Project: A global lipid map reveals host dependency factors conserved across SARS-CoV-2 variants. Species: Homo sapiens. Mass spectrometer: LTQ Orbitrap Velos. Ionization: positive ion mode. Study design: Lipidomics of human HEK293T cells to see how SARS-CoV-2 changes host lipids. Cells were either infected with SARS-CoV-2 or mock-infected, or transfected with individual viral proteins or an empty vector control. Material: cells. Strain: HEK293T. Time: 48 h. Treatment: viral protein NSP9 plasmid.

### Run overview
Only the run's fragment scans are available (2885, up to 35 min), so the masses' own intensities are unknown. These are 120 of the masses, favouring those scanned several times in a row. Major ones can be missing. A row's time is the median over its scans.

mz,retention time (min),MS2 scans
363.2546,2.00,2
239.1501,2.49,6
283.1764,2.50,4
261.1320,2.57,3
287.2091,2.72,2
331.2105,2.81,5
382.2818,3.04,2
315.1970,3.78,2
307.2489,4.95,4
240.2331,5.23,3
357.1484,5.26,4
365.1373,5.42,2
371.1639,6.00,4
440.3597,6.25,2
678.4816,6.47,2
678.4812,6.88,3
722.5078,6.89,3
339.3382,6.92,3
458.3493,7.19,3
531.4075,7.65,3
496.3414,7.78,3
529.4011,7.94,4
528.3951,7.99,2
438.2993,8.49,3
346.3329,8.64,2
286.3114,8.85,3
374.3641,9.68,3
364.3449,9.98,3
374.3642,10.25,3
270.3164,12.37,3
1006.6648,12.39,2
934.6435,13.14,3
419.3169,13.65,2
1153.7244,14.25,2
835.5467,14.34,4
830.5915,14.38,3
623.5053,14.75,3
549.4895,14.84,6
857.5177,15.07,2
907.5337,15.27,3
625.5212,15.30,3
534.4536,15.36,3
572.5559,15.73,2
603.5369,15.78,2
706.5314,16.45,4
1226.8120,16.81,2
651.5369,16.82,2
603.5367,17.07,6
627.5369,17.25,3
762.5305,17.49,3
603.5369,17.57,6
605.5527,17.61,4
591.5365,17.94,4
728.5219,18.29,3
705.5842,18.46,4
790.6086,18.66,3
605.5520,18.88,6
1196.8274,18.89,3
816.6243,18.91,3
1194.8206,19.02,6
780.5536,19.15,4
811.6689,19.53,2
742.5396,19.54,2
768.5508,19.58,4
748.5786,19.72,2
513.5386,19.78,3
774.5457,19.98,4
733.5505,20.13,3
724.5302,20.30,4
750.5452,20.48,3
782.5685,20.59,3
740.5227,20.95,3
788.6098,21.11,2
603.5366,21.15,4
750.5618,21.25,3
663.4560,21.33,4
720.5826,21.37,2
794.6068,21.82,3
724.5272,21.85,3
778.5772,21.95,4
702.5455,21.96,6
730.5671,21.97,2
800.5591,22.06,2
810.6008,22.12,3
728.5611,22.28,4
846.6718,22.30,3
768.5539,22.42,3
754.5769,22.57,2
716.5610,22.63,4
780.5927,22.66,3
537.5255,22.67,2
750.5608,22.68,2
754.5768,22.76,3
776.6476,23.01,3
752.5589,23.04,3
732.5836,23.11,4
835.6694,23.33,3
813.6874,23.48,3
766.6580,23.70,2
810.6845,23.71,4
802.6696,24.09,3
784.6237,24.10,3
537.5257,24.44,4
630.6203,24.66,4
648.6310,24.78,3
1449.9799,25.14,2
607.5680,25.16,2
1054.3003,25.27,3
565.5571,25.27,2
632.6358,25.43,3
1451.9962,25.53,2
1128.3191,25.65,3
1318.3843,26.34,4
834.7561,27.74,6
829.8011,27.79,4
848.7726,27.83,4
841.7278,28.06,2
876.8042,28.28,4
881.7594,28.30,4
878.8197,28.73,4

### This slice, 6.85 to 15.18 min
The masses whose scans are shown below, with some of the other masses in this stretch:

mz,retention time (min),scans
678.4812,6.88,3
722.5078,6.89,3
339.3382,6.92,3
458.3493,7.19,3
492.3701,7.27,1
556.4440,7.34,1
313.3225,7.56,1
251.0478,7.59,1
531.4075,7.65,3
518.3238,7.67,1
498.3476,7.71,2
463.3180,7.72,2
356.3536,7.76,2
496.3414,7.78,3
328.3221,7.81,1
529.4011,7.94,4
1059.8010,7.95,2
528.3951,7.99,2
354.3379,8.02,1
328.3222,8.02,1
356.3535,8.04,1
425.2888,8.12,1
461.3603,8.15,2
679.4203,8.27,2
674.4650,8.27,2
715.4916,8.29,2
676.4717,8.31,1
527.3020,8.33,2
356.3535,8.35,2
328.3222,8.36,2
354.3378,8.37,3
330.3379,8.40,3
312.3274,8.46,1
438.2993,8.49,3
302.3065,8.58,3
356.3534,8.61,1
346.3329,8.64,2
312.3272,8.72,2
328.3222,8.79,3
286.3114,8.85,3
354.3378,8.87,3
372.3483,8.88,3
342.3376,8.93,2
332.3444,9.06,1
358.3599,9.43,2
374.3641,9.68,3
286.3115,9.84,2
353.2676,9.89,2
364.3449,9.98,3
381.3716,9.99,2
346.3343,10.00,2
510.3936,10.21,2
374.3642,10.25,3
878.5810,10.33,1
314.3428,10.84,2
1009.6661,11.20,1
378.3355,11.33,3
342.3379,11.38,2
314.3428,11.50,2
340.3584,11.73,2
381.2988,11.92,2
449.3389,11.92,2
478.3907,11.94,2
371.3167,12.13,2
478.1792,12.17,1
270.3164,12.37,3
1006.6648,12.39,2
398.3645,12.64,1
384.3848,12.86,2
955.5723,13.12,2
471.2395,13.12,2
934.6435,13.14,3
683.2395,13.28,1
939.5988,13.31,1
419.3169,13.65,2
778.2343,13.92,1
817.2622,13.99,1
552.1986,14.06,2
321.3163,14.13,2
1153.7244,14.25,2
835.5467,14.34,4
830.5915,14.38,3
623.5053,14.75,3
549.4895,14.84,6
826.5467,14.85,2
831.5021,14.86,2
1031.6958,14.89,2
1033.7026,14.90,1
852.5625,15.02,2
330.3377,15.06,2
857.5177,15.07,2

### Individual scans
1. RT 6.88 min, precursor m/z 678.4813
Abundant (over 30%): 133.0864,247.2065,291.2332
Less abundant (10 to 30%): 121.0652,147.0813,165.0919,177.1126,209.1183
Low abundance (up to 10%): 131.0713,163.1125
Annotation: Tentatively CCCCCCCCCc1ccc(OCCOCCOCCOCCOCCOCCOCCOCCOCCOCCO)cc1 or a related isomer (C35H64O11, [M+NH4]+). Confidence 0.52. Likely class: Phenol ethers.
Fragment ions: m/z 291.2332 C19H31O2+; m/z 247.2065 C17H27O+; m/z 209.1183 C12H17O3+; m/z 177.1126 C8H17O4+; m/z 165.0919 C10H13O2+; m/z 163.1125 C11H15O+; m/z 147.0813 C10H11O+; m/z 133.0864 C6H13O3+; m/z 131.0713 C6H11O3+; m/z 121.0652 C8H9O+
Chance of each structure for C35H64O11 [M+NH4]+: CCCCCCCCCc1ccc(OCCOCCOCCOCCOCCOCCOCCOCCOCCOCCO)cc1: 34%; CC(C)CC(C)CC(C)c1ccc(OCCOCCOCCOCCOCCOCCOCCOCCOCCOCCO)cc1: 6%; CCC(C)CCC(CC)c1ccc(OCCOCCOCCOCCOCCOCCOCCOCCOCCOCCO)cc1: 6%; CCCCCCC(C)(C)c1ccc(OCCOCCOCCOCCOCCOCCOCCOCCOCCOCCO)cc1: 4%; CC(C)CCCCCCc1ccc(OCCOCCOCCOCCOCCOCCOCCOCCOCCOCCO)cc1: 3%; none of these: 47%

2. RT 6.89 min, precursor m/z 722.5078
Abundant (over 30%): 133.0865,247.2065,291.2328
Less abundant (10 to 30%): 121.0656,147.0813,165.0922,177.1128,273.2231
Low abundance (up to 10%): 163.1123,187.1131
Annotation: Tentatively CCCCCCCCCc1ccc(OCCOCCOCCOCCOCCOCCOCCOCCOCCOCCOCCO)cc1 or a related isomer (C37H68O12, [M+NH4]+). Confidence 0.52. Likely class: Phenol ethers.
Fragment ions: m/z 291.2328 C19H31O2+; m/z 273.2231 C19H29O+; m/z 247.2065 C17H27O+; m/z 187.1131 C13H15O+; m/z 177.1128 C8H17O4+; m/z 165.0922 C10H13O2+; m/z 163.1123 C11H15O+; m/z 147.0813 C10H11O+; m/z 133.0865 C6H13O3+; m/z 121.0656 C8H9O+
Chance of each structure for C37H68O12 [M+NH4]+: CCCCCCCCCc1ccc(OCCOCCOCCOCCOCCOCCOCCOCCOCCOCCOCCO)cc1: 39%; CCCCCCC(C)(C)c1ccc(OCCOCCOCCOCCOCCOCCOCCOCCOCCOCCOCCO)cc1: 5%; CCC(C)CCC(CC)c1ccc(OCCOCCOCCOCCOCCOCCOCCOCCOCCOCCOCCO)cc1: 5%; CCCCCC(C)(CC)c1ccc(OCCOCCOCCOCCOCCOCCOCCOCCOCCOCCOCCO)cc1: 4%; none of these: 47%

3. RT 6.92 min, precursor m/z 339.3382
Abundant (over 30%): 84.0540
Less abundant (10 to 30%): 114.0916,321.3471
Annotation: Best ion formula, uncertain: C21H43N2O+. This scan alone may not settle the call. Some main peaks are unassigned, so the spectrum may be mixed.

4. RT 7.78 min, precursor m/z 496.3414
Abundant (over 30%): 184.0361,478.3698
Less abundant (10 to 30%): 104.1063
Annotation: Best ion formula, uncertain: C24H51NO7P+. Some main peaks are unassigned, so the spectrum may be mixed.

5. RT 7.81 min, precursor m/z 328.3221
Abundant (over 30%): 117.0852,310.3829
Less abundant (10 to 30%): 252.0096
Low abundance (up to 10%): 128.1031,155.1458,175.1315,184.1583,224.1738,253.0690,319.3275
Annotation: Best ion formula, uncertain: C20H42NO2+. Some main peaks are unassigned, so the spectrum may be mixed.

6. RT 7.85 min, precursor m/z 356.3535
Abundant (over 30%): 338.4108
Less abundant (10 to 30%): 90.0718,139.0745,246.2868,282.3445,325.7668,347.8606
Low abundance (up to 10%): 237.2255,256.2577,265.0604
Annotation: Best ion formula, uncertain: C22H46NO2+. Some main peaks are unassigned, so the spectrum may be mixed.

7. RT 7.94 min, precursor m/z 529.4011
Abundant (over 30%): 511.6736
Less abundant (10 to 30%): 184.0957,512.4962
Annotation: Best ion formula, uncertain: C32H53N2O4+. This scan alone may not settle the call. Some main peaks are unassigned, so the spectrum may be mixed.

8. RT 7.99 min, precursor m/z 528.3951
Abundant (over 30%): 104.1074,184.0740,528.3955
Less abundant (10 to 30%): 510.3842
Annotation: Mass differences fit H2O to 510.3842. By mass alone: 104.1074 C5H14NO+. Possible markers: 104.1074 (choline). Formula: undetermined. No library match.

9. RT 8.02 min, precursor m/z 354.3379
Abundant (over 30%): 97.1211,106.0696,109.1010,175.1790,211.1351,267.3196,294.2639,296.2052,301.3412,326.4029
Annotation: Best ion formula, uncertain: C22H44NO2+. Some main peaks are unassigned, so the spectrum may be mixed.

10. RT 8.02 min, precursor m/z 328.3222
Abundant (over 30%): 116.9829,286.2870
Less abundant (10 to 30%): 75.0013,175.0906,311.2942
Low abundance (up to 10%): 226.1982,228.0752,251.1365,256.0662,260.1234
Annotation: Best ion formula, uncertain: C20H42NO2+. Some main peaks are unassigned, so the spectrum may be mixed.

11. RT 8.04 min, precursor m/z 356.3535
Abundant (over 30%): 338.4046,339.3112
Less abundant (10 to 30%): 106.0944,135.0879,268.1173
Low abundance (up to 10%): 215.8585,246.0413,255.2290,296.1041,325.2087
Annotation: Best ion formula, uncertain: C22H46NO2+. Some main peaks are unassigned, so the spectrum may be mixed.

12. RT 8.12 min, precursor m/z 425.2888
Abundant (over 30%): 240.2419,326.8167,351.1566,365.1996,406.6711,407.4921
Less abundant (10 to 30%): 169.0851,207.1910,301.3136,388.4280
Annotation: Best ion formula, uncertain: C22H42NaO6+. This ion alone may not settle the call. Some main peaks are unassigned, so the spectrum may be mixed.

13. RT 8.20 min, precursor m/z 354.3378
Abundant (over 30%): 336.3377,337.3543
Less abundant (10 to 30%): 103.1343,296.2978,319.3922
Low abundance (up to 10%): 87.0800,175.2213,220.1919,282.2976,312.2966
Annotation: Best ion formula, uncertain: C22H44NO2+. Some main peaks are unassigned, so the spectrum may be mixed.

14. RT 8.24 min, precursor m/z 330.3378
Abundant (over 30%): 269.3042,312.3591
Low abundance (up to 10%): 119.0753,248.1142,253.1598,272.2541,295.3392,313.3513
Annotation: Best ion formula, uncertain: C20H44NO2+. Some main peaks are unassigned, so the spectrum may be mixed.

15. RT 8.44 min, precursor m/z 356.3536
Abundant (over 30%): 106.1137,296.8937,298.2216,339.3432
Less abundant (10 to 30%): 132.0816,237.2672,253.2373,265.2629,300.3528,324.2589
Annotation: Best ion formula, uncertain: C22H46NO2+. Some main peaks are unassigned, so the spectrum may be mixed.

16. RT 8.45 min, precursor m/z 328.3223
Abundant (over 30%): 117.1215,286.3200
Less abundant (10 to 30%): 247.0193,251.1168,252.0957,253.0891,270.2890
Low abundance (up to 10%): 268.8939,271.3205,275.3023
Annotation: Best ion formula, uncertain: C20H42NO2+. Some main peaks are unassigned, so the spectrum may be mixed.

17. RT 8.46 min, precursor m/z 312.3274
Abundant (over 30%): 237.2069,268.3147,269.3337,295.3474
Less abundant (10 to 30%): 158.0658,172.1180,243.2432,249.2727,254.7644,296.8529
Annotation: Best ion formula, uncertain: C20H42NO+. This scan alone may not settle the call. Some main peaks are unassigned, so the spectrum may be mixed.

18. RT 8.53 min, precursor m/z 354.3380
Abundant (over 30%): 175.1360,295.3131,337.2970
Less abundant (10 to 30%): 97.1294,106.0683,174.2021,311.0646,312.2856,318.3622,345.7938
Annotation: Best ion formula, uncertain: C22H44NO2+. Some main peaks are unassigned, so the spectrum may be mixed.

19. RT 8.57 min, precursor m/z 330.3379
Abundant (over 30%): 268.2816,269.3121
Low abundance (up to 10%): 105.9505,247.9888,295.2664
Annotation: Ion formula C20H44NO2+; adduct and structure open. This scan alone may not settle the call. Some main peaks are unassigned, so the spectrum may be mixed.

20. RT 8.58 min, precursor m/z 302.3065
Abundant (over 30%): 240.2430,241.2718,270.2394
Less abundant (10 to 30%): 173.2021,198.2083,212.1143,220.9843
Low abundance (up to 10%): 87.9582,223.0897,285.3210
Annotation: Best ion formula, uncertain: C18H40NO2+. This scan alone may not settle the call. Some main peaks are unassigned, so the spectrum may be mixed.

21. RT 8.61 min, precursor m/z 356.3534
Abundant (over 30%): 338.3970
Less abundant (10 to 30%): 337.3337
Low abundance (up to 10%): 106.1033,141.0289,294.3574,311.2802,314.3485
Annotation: Best ion formula, uncertain: C22H46NO2+. Some main peaks are unassigned, so the spectrum may be mixed.

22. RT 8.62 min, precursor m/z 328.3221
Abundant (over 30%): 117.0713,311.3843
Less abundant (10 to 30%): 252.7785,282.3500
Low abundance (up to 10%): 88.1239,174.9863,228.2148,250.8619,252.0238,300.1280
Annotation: Best ion formula, uncertain: C20H42NO2+.

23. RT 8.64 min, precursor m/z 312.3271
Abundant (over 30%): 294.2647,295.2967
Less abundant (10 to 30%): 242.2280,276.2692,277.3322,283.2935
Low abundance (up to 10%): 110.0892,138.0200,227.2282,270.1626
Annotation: Best ion formula, uncertain: C20H42NO+. This scan alone may not settle the call. Some main peaks are unassigned, so the spectrum may be mixed.

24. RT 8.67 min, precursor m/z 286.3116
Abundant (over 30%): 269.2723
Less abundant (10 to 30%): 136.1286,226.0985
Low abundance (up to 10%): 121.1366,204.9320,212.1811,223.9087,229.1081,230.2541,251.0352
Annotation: Best ion formula, uncertain: C18H40NO+.

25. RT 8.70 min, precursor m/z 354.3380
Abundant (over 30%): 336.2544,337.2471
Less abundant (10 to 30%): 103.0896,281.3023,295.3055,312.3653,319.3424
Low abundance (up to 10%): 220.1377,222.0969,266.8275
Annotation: Best ion formula, uncertain: C22H44NO2+. This scan alone may not settle the call. Some main peaks are unassigned, so the spectrum may be mixed.

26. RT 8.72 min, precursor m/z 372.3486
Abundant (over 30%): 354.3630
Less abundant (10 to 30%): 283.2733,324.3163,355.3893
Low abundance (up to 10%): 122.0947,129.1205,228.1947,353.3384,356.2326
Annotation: Best ion formula, uncertain: C22H46NO3+. This scan alone may not settle the call. Some main peaks are unassigned, so the spectrum may be mixed.

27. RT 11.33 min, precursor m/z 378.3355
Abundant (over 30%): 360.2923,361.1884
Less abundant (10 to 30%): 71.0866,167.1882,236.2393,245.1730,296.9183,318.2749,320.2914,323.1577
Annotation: Ion formula C22H45NNaO2+; adduct and structure open. This ion alone may not settle the call. Some main peaks are unassigned, so the spectrum may be mixed.

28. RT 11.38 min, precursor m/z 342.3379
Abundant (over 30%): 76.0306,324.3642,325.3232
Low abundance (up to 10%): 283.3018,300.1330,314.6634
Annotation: Ion formula C21H44NO2+; adduct and structure open. This scan alone may not settle the call. Some main peaks are unassigned, so the spectrum may be mixed.

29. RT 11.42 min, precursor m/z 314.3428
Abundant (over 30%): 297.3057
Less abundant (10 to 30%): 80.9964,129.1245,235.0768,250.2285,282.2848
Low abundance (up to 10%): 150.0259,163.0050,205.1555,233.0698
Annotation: Best ion formula, uncertain: C20H44NO+. This scan alone may not settle the call. Some main peaks are unassigned, so the spectrum may be mixed.

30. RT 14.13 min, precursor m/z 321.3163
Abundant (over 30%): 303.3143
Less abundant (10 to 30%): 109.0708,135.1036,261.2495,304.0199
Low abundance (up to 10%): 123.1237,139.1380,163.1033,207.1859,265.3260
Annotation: Ion formula C22H41O+; adduct and structure open. This scan alone may not settle the call. Some main peaks are unassigned, so the spectrum may be mixed.

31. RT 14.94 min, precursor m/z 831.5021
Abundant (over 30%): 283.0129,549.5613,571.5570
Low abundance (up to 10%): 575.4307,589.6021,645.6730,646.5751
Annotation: Best ion formula, uncertain: C41H77NaO13P+. This scan alone may not settle the call.

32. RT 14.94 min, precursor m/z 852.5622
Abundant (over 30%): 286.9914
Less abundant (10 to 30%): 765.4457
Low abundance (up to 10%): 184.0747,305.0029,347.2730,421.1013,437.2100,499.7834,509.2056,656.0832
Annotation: Best ion formula, uncertain: C43H83NO13P+. This ion alone may not settle the call. Confidence 0.72.
Fragment ions: m/z 286.9914 C9H5NO10+•; m/z 184.0747 C5H15NO4P+

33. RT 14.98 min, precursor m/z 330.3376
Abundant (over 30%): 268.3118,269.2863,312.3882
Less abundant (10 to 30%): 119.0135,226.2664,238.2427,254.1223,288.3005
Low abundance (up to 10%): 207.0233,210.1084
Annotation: Ion formula C20H44NO2+; adduct and structure open.

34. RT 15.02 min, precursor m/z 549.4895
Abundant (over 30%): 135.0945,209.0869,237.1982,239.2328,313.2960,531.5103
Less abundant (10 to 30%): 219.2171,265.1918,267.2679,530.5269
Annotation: Ion formula C35H65O4+; adduct and structure open. This scan alone may not settle the call. Some main peaks are unassigned, so the spectrum may be mixed.

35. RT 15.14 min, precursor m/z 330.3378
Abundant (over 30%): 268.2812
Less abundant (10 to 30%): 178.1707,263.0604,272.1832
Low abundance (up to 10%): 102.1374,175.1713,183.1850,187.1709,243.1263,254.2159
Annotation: Best ion formula, uncertain: C20H44NO2+. Some main peaks are unassigned, so the spectrum may be mixed.

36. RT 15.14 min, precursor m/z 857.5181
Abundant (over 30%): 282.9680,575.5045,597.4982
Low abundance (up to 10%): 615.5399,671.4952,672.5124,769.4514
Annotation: Best ion formula, uncertain: C43H79NaO13P+. This scan alone may not settle the call.

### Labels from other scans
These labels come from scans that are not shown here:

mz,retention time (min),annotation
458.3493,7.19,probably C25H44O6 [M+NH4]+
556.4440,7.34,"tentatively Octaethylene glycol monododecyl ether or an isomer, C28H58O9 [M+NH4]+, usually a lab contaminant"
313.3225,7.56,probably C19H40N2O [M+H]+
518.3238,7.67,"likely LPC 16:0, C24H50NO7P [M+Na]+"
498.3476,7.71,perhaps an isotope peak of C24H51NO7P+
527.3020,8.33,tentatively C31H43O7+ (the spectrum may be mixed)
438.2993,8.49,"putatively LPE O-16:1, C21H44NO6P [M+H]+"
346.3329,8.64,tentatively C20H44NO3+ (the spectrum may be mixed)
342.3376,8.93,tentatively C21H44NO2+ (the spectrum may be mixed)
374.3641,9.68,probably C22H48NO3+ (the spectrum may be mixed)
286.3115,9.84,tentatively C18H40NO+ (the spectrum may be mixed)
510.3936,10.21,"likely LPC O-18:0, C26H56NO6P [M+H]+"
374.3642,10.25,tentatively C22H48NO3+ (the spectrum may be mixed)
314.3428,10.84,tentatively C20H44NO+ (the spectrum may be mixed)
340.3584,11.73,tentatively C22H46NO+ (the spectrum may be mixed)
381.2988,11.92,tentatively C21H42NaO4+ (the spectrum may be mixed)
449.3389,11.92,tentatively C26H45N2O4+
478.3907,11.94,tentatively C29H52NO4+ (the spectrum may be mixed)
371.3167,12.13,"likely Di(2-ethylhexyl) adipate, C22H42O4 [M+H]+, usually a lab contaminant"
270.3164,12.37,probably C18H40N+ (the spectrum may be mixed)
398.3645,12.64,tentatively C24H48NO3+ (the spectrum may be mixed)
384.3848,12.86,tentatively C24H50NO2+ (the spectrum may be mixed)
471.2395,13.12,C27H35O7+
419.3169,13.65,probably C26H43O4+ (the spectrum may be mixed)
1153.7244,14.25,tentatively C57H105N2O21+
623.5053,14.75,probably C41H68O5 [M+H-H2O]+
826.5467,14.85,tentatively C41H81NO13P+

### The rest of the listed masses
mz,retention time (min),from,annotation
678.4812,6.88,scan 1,"tentatively CCCCCCCCCc1ccc(OCCOCCOCCOCCOCCOCCOCCOCCOCCOCCO)cc1 or an isomer, C35H64O11 [M+NH4]+, usually a lab contaminant"
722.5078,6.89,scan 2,"tentatively CCCCCCCCCc1ccc(OCCOCCOCCOCCOCCOCCOCCOCCOCCOCCOCCO)cc1 or an isomer, C37H68O12 [M+NH4]+, usually a lab contaminant"
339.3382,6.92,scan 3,tentatively C21H43N2O+ (the spectrum may be mixed)
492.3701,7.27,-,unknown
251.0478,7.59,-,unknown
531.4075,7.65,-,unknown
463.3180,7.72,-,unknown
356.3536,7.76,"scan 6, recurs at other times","tentatively C22H46NO2+ (the spectrum may be mixed) (perhaps background, or a peak's tail)"
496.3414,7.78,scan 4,tentatively C24H51NO7P+ (the spectrum may be mixed)
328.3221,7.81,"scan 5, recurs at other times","tentatively C20H42NO2+ (the spectrum may be mixed) (perhaps background, or a peak's tail)"
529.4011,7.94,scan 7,tentatively C32H53N2O4+ (the spectrum may be mixed)
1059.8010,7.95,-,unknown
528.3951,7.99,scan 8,unknown
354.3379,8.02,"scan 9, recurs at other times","tentatively C22H44NO2+ (the spectrum may be mixed) (perhaps background, or a peak's tail)"
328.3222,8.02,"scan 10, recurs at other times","tentatively C20H42NO2+ (the spectrum may be mixed) (perhaps background, or a peak's tail)"
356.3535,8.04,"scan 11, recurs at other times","tentatively C22H46NO2+ (the spectrum may be mixed) (perhaps background, or a peak's tail)"
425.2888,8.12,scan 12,tentatively C22H42NaO6+ (the spectrum may be mixed)
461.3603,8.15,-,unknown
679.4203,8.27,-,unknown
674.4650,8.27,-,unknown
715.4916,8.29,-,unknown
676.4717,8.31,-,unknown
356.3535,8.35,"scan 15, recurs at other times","tentatively C22H46NO2+ (the spectrum may be mixed) (perhaps background, or a peak's tail)"
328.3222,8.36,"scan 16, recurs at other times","tentatively C20H42NO2+ (the spectrum may be mixed) (perhaps background, or a peak's tail)"
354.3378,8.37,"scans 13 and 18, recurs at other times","tentatively C22H44NO2+ (the spectrum may be mixed) (perhaps background, or a peak's tail)"
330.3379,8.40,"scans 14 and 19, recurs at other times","tentatively C20H44NO2+ (the spectrum may be mixed) (perhaps background, or a peak's tail)"
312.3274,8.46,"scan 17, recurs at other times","tentatively C20H42NO+ (the spectrum may be mixed) (perhaps background, or a peak's tail)"
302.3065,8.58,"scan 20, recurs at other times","tentatively C18H40NO2+ (the spectrum may be mixed) (perhaps background, or a peak's tail)"
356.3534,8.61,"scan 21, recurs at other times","tentatively C22H46NO2+ (the spectrum may be mixed) (perhaps background, or a peak's tail)"
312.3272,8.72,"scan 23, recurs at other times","tentatively C20H42NO+ (the spectrum may be mixed) (perhaps background, or a peak's tail)"
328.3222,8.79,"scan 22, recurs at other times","tentatively C20H42NO2+ (perhaps background, or a peak's tail)"
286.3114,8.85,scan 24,tentatively C18H40NO+
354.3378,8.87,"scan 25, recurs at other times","tentatively C22H44NO2+ (the spectrum may be mixed) (perhaps background, or a peak's tail)"
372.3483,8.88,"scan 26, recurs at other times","tentatively C22H46NO3+ (the spectrum may be mixed) (perhaps background, or a peak's tail)"
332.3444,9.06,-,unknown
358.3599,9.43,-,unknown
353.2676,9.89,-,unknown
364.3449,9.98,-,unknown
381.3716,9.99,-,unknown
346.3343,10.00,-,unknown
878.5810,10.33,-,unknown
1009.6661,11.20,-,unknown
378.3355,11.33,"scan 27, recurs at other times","probably C22H45NNaO2+ (the spectrum may be mixed) (perhaps background, or a peak's tail)"
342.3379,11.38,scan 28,probably C21H44NO2+ (the spectrum may be mixed)
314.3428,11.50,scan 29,tentatively C20H44NO+ (the spectrum may be mixed)
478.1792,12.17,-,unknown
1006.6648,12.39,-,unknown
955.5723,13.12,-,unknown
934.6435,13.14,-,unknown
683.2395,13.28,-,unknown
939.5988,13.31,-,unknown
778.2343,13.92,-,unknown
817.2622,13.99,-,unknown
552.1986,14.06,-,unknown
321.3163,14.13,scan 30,probably C22H41O+ (the spectrum may be mixed)
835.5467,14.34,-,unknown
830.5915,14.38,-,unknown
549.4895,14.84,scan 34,probably C35H65O4+ (the spectrum may be mixed)
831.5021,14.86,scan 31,tentatively C41H77NaO13P+
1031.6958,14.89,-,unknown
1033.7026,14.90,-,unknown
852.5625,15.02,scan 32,tentatively C43H83NO13P+
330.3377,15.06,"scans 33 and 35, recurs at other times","probably C20H44NO2+ (perhaps background, or a peak's tail)"
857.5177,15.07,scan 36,tentatively C43H79NaO13P+